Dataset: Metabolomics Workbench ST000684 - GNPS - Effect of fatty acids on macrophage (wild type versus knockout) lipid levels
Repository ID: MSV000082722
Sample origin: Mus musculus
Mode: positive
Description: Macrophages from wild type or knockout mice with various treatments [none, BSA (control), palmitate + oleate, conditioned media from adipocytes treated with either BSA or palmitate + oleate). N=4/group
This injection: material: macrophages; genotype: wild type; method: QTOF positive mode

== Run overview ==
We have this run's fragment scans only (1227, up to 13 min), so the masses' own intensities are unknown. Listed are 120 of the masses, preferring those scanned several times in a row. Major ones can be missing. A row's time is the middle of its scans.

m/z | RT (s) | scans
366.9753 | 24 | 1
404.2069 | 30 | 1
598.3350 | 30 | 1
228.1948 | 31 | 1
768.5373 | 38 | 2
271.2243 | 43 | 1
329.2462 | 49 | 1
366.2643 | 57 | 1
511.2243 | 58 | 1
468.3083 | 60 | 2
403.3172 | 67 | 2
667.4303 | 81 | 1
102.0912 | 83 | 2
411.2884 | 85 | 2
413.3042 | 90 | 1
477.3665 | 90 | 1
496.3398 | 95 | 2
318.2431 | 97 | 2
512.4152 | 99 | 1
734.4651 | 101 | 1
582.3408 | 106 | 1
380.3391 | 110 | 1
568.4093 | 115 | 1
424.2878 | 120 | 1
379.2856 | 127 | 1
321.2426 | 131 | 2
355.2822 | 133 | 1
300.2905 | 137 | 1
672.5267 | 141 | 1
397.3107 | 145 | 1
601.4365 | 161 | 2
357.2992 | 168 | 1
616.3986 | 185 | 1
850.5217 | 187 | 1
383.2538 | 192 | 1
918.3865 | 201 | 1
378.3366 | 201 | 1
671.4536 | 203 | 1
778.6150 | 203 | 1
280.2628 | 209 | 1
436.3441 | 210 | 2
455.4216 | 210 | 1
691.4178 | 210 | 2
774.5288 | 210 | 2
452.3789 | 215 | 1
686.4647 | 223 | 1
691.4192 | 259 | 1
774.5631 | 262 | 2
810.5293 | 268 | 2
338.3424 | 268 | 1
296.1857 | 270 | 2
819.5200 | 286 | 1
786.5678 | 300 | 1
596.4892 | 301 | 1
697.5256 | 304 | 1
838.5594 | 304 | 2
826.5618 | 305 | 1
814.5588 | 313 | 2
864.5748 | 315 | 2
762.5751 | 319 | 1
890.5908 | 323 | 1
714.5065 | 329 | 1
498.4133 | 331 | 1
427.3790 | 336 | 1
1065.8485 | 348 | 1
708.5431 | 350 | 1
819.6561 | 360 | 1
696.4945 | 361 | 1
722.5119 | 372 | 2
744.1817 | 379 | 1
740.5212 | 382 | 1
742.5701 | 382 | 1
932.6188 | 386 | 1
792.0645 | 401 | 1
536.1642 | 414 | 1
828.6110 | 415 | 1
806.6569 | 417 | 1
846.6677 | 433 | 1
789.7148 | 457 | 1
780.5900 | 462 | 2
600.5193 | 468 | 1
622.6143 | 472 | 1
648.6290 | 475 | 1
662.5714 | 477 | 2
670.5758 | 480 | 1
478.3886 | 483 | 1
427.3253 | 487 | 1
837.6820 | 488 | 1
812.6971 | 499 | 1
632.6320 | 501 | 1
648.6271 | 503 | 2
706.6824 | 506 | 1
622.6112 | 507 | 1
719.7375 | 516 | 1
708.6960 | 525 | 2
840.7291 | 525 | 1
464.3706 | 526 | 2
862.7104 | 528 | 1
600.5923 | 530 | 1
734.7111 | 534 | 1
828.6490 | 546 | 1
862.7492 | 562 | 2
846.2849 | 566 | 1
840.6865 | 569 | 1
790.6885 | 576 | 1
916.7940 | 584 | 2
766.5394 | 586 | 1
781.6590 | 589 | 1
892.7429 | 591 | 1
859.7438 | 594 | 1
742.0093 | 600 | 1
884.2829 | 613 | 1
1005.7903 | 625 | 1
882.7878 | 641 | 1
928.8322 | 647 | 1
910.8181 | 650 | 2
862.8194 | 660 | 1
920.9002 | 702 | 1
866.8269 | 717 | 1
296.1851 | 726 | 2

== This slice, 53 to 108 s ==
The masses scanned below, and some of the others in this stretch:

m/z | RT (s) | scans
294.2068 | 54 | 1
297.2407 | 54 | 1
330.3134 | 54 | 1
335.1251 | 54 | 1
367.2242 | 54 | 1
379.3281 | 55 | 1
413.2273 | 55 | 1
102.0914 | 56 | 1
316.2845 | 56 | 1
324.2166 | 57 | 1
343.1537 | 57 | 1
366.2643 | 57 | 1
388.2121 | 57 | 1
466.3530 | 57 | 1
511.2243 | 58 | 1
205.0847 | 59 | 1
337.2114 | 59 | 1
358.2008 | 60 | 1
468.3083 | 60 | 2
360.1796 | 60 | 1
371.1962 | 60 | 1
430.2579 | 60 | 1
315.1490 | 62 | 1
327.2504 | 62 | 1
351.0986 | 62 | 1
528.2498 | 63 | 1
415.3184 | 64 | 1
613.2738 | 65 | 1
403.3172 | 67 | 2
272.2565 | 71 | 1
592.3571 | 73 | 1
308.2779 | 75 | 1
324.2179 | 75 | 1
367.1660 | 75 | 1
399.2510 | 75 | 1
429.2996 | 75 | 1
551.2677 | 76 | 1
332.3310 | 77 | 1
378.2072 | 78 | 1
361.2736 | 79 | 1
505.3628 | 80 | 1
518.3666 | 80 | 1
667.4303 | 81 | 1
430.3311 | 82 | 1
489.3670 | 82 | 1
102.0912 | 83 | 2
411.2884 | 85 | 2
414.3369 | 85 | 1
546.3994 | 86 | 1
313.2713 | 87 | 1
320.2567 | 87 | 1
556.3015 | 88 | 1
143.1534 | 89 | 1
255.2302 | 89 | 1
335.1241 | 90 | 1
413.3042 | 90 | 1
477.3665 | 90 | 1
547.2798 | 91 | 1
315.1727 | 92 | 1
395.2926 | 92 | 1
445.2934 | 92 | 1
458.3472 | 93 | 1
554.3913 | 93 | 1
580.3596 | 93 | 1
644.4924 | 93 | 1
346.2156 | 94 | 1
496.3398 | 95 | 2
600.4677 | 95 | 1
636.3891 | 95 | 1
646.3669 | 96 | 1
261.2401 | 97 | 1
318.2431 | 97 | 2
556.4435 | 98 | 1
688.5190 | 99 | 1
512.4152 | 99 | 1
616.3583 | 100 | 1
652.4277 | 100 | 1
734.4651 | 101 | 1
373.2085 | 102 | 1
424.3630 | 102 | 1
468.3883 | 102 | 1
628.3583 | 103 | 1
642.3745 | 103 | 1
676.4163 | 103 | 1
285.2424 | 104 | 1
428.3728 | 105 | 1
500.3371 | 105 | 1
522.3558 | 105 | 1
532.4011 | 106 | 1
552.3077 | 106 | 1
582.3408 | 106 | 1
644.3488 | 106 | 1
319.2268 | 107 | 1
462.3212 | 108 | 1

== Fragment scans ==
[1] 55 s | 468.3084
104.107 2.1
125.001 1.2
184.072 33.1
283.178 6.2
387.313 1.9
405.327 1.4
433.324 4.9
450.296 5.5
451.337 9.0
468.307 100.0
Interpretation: LPC 14:0, C22H46NO7P, [M+H]+; lysophosphatidylcholine by its class-specific fragments.

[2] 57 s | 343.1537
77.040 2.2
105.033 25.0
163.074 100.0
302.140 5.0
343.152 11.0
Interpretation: Tentatively Di(propylene glycol) dibenzoate, CC(COCC(C)OC(=O)c1ccccc1)OC(=O)c1ccccc1 (C20H22O5, [M+H]+). (p = 0.69). Likely class: Benzene and substituted derivatives.
Possible structures for C20H22O5 [M+H]+ (probability):
  Di(propylene glycol) dibenzoate, CC(COCC(C)OC(=O)c1ccccc1)OC(=O)c1ccccc1 (0.69)
  2-(2-benzoyloxypropoxy)propyl benzoate, CC(COC(=O)c1ccccc1)OCC(C)OC(=O)c1ccccc1 (0.09)
  3-(3-benzoyloxypropoxy)propyl benzoate, O=C(OCCCOCCCOC(=O)c1ccccc1)c1ccccc1 (0.08)
  2-(1-benzoyloxypropan-2-yloxy)propyl benzoate, CC(COC(=O)c1ccccc1)OC(C)COC(=O)c1ccccc1 (0.08)
  something else (0.06)

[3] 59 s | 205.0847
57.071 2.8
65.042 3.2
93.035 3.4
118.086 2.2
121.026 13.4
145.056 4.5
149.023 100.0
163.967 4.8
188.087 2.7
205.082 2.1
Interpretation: Ion formula C12H13O3+; adduct and structure open. (p = 1.00) Likely class: Benzene and substituted derivatives.

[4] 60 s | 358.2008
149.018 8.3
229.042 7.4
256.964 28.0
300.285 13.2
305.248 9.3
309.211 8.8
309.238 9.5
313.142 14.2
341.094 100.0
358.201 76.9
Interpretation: Best ion formula, uncertain: C21H28NO4+. This spectrum alone may not be enough to confirm it. Some main peaks are unassigned, so the spectrum may be mixed.

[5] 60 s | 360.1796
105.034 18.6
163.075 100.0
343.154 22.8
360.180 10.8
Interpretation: Comes out with scan 2, and together they fit one molecule, C20H22O5, as [M+H]+ there and [M+NH4]+ here. [M+NH4]+ of C20H22O5; a weak lead is Di(propylene glycol) dibenzoate, CC(COCC(C)OC(=O)c1ccccc1)OC(=O)c1ccccc1 or something close to it. (p = 0.58).
Possible structures for C20H22O5 [M+NH4]+ (probability):
  Di(propylene glycol) dibenzoate, CC(COCC(C)OC(=O)c1ccccc1)OC(=O)c1ccccc1 (0.40)
  3-(3-benzoyloxypropoxy)propyl benzoate, O=C(OCCCOCCCOC(=O)c1ccccc1)c1ccccc1 (0.08)
  2-(2-benzoyloxypropoxy)propyl benzoate, CC(COC(=O)c1ccccc1)OCC(C)OC(=O)c1ccccc1 (0.04)
  2-(1-benzoyloxypropan-2-yloxy)propyl benzoate, CC(COC(=O)c1ccccc1)OC(C)COC(=O)c1ccccc1 (0.03)
  something else (0.45)

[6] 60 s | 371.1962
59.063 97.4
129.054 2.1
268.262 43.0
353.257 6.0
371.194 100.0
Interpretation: Best ion formula, uncertain: C21H27N2O4+. Another ion of the same compound would help confirm this. Some main peaks are unassigned, so the spectrum may be mixed.

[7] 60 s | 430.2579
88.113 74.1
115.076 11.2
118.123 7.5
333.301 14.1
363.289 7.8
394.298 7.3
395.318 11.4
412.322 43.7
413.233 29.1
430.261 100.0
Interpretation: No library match. Formula: undetermined. Losses from the precursor: NH3 to 413.233. Small ions: 118.123 C6H16NO+, 115.076 C6H11O2+, 88.113 C5H14N+.

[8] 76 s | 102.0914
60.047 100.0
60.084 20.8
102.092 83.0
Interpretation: Best ion formula, uncertain: C5H12NO+.

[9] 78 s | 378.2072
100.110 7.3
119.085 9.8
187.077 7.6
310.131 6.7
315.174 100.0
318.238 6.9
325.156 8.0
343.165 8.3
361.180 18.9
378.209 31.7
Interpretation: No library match. Ranked ion formulas (unconfirmed): C16H32N3O5S+, score 0.17. Losses from the precursor: NH3 to 361.180. Small ions: 119.085 C9H11+.

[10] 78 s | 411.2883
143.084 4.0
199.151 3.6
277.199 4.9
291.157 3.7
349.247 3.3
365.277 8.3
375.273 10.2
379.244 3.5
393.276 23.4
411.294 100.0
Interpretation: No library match. Formula: undetermined. Losses from the precursor: H2O to 393.276.

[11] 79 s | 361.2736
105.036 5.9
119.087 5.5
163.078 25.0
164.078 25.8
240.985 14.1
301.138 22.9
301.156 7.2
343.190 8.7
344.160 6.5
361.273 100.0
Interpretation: Best ion formula, uncertain: C23H37O3+.

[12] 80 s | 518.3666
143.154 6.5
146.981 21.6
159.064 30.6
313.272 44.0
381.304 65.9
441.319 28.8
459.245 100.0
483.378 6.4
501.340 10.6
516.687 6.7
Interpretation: Ion formula C27H52NO8+; adduct and structure open. A better scan would help confirm this.

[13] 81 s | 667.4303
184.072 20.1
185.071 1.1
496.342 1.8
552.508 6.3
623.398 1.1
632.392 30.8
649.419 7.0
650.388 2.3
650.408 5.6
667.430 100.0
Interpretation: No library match. Ranked ion formulas (unconfirmed): C39H59N2O7+, score 0.61. Losses from the precursor: H2O to 649.419, H2O + NH3 to 632.392.

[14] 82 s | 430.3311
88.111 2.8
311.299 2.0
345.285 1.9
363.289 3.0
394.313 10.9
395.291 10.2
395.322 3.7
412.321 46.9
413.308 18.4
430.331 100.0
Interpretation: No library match. Formula: undetermined. Losses from the precursor: H2O to 412.321. Small ions: 88.111 C5H14N+.

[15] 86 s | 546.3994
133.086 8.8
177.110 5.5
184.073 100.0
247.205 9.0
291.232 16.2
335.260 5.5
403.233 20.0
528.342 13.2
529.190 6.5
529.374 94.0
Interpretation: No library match. Formula: undetermined. Losses from the precursor: NH3 to 529.374.

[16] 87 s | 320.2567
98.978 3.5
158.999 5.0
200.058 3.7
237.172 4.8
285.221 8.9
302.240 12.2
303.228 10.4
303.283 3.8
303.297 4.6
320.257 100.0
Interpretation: Ion formula C20H34NO2+; adduct and structure open. A better scan would help confirm this.

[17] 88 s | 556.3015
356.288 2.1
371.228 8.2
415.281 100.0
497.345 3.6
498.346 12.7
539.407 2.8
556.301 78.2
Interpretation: Best ion formula, uncertain: C28H47NO8P+.

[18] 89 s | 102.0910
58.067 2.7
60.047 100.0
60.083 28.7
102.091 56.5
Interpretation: Best ion formula, uncertain: C5H12NO+.

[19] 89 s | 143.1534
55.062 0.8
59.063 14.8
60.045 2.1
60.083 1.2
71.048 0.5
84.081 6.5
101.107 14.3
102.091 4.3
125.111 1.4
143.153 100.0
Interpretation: Likely formula C8H18N2 ([M+H]+, ion C8H19N2+).

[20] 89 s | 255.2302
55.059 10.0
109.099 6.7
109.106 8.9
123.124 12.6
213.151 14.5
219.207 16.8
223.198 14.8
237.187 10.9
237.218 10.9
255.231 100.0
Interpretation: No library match. Formula: undetermined.

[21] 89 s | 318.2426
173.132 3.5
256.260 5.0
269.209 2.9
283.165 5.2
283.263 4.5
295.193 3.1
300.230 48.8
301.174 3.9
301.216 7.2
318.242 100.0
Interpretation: Likely formula C20H31NO2 ([M+H]+, ion C20H32NO2+). (p = 0.70)

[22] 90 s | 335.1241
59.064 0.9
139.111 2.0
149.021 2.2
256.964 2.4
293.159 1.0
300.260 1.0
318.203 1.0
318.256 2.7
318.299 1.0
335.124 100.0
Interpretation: Ion formula C19H20NaO4+; adduct and structure open. Another ion of the same compound would help confirm this.

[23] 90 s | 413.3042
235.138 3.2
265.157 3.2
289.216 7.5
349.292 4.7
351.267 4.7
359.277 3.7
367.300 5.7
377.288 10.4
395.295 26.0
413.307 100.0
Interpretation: Ion formula C27H41O3+; adduct and structure open. A better scan would help confirm this. (p = 0.93)

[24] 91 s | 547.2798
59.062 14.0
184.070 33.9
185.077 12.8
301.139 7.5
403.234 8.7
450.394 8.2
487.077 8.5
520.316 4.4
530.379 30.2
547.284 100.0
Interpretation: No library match. Formula: undetermined.

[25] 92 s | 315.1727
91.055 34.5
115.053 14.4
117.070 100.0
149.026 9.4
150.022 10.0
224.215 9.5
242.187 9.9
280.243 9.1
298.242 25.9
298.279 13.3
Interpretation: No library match. Ranked ion formulas (unconfirmed): C15H27N2O3S+, score 0.22. Small ions: 117.070 C9H9+, 91.055 C7H7+.

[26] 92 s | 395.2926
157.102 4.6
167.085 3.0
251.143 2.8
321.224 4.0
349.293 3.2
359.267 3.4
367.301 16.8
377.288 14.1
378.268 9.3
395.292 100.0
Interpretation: Best ion formula, uncertain: C27H39O2+. A better scan would help confirm this.

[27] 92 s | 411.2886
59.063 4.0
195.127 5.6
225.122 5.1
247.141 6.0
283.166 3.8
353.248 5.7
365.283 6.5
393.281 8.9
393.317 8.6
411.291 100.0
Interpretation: Ion formula C27H39O3+; adduct and structure open.

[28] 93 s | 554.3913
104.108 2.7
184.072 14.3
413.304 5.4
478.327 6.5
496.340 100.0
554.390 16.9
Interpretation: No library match. Formula: undetermined.

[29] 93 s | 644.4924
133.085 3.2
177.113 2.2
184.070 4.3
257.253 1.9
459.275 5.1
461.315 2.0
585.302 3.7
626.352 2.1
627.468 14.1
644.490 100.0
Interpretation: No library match. Formula: undetermined. Losses from the precursor: NH3 to 627.468.

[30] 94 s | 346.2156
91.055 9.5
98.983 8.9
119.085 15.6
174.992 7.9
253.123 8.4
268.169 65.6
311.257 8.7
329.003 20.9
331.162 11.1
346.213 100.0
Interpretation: [M+H]+ of C24H27NO, probably 2-amino-4,6-bis(2-phenylpropan-2-yl)phenol, CC(C)(c1ccccc1)c1cc(N)c(O)c(C(C)(C)c2ccccc2)c1.

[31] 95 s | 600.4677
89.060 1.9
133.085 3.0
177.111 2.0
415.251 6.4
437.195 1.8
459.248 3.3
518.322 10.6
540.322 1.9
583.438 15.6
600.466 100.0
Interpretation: [M+NH4]+ of C30H62O10; a weak lead is Polidocanol, CCCCCCCCCCCCOCCOCCOCCOCCOCCOCCOCCOCCOCCO or something close to it. (p = 0.61) Likely class: Organooxygen compounds.

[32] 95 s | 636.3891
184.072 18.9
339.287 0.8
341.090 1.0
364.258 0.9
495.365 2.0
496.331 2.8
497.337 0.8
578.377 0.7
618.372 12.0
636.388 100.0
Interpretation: Best ion formula, uncertain: C31H59NO10P+. (p = 0.82) Likely class: Glycerophospholipids.

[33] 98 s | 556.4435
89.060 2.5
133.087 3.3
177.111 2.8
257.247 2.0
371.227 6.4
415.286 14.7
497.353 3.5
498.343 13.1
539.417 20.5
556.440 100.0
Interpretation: Likely Octaethylene glycol monododecyl ether, CCCCCCCCCCCCOCCOCCOCCOCCOCCOCCOCCOCCO or a close isomer (C28H58O9, [M+NH4]+). (p = 0.71) Likely class: Organooxygen compounds.

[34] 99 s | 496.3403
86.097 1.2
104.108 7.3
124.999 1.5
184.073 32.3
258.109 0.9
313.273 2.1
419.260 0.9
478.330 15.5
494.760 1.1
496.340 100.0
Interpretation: Level 3: LPC 16:0 | C24H50NO7P | [M+H]+.

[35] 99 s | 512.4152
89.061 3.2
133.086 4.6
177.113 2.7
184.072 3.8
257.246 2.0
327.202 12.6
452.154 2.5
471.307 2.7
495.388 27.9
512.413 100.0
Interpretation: [M+NH4]+ of C26H54O8; a weak lead is Dodecylheptaglycol, CCCCCCCCCCCCOCCOCCOCCOCCOCCOCCOCCO or something close to it. (p = 0.61) Likely class: Organooxygen compounds.

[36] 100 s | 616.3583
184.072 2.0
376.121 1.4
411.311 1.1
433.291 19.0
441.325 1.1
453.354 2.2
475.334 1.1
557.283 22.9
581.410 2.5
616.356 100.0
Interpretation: A weak lead: PC 21:1;O, C29H56NO9P, [M+Na]+. (p = 0.54)

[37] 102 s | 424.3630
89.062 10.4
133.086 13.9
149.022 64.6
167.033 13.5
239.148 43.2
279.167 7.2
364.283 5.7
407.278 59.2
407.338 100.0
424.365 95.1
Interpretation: [M+NH4]+ of C22H46O6; a weak lead is Laureth-5, CCCCCCCCCCCCOCCOCCOCCOCCOCCO or something close to it. (p = 0.64) Likely class: Organooxygen compounds.

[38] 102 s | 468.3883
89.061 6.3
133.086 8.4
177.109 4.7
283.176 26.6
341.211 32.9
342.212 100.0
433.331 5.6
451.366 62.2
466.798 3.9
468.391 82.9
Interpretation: Best ion formula, uncertain: C24H54NO7+.

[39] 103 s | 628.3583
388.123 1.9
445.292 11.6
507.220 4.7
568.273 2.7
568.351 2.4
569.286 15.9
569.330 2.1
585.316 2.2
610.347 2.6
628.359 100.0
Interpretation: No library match. Ranked ion formulas (unconfirmed): C34H50N3O8+, score 0.12. Losses from the precursor: H2O to 610.347, C3H9N to 569.286.

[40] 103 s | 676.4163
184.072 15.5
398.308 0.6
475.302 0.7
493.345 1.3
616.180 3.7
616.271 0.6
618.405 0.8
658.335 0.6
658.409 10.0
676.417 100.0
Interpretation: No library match. Ranked ion formulas (unconfirmed): C41H58NO7+, score 0.28; C36H58N3O9+, score 0.23.

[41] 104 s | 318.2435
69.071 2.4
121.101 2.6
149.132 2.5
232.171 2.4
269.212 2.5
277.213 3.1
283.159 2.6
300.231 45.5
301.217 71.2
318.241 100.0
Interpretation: Ion formula C20H32NO2+; adduct and structure open. (p = 0.99)

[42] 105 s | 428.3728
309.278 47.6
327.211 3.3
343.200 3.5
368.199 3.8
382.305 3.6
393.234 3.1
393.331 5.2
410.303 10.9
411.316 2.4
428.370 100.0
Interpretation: Ion formula C25H50NO4+; adduct and structure open. (p = 0.96)

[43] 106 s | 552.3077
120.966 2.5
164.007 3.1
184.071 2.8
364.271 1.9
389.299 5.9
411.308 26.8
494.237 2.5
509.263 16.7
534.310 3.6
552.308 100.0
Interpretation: Best ion formula, uncertain: C27H48NNaO7P+.

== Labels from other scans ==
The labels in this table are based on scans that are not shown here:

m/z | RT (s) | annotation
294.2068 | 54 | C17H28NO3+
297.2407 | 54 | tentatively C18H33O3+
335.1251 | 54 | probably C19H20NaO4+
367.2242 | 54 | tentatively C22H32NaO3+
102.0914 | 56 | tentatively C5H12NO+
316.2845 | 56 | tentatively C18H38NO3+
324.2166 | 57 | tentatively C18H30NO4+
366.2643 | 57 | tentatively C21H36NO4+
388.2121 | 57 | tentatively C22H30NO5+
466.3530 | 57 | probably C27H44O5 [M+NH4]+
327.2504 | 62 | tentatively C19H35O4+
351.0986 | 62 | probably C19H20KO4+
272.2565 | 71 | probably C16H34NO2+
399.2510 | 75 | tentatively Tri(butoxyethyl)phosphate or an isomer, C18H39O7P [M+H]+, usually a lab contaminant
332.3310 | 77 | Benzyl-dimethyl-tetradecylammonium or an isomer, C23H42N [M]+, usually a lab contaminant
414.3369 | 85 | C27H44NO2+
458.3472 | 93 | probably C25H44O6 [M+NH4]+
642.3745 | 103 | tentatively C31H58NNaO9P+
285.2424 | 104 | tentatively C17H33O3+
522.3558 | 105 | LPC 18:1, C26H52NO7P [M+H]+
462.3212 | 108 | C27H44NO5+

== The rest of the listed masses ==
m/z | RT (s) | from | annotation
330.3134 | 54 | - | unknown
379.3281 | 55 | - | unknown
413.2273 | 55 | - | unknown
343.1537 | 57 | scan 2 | tentatively Di(propylene glycol) dibenzoate, C20H22O5 [M+H]+, usually a lab contaminant
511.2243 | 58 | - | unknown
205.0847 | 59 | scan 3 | C12H13O3+
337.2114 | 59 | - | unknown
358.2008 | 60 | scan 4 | tentatively C21H28NO4+ (the spectrum may be mixed)
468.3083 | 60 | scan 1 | LPC 14:0, C22H46NO7P [M+H]+
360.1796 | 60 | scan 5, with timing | probably [M+NH4]+ of the molecule that gives 343.1537 (tentatively Di(propylene glycol) dibenzoate), usually a lab contaminant
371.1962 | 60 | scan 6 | tentatively C21H27N2O4+ (the spectrum may be mixed)
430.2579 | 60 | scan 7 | unknown
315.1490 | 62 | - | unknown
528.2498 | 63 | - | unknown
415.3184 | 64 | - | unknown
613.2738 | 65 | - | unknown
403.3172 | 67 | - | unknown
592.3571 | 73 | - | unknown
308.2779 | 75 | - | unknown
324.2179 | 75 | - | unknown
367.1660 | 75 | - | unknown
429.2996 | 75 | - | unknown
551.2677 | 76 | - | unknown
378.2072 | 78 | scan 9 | unknown
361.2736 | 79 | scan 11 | tentatively C23H37O3+
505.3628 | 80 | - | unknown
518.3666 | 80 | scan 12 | probably C27H52NO8+
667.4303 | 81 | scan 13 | unknown
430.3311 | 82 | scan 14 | unknown
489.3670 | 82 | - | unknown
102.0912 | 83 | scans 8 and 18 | tentatively C5H12NO+
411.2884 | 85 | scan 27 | probably C27H39O3+
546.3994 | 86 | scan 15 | unknown
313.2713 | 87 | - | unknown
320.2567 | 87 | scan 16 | probably C20H34NO2+
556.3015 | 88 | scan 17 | tentatively C28H47NO8P+
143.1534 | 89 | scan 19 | probably C8H18N2 [M+H]+
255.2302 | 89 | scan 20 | unknown
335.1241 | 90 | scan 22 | probably C19H20NaO4+
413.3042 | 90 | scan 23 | probably C27H41O3+
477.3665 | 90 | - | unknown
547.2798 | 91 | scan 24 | unknown
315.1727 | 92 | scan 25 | unknown
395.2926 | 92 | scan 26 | tentatively C27H39O2+
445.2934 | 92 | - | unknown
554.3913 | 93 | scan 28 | unknown
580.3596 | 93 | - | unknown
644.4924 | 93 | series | probably a PEG-type polymer or detergent, in a series with steps of C2H4O
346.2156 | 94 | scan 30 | likely 2-amino-4,6-bis(2-phenylpropan-2-yl)phenol, C24H27NO [M+H]+
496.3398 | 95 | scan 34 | LPC 16:0, C24H50NO7P [M+H]+
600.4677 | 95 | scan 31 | tentatively Polidocanol or an isomer, C30H62O10 [M+NH4]+, usually a lab contaminant
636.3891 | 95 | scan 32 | tentatively C31H59NO10P+
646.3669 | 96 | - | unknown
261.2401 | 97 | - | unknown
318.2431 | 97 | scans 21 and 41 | probably C20H31NO2 [M+H]+
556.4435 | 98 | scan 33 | likely Octaethylene glycol monododecyl ether or an isomer, C28H58O9 [M+NH4]+, usually a lab contaminant
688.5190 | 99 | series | probably a PEG-type polymer or detergent, in a series with steps of C2H4O
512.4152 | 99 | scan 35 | tentatively Dodecylheptaglycol or an isomer, C26H54O8 [M+NH4]+, usually a lab contaminant
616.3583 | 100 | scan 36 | tentatively PC 21:1;O, C29H56NO9P [M+Na]+
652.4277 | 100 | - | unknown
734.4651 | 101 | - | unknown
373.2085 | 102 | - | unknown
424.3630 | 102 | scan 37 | tentatively Laureth-5 or an isomer, C22H46O6 [M+NH4]+, usually a lab contaminant
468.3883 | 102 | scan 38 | tentatively C24H54NO7+, in a PEG-type series, so probably a contaminant
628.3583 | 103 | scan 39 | unknown
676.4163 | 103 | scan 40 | unknown
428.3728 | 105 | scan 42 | C25H50NO4+
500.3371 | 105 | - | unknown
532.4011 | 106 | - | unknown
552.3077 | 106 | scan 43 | tentatively C27H48NNaO7P+
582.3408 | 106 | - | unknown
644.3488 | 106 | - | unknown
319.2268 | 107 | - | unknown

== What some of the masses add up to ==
- At 57 s, 2 masses probably come from one molecule, tentatively Di(propylene glycol) dibenzoate (C20H22O5), usually a lab contaminant: 343.1537 [M+H]+ and 360.1796 [M+NH4]+.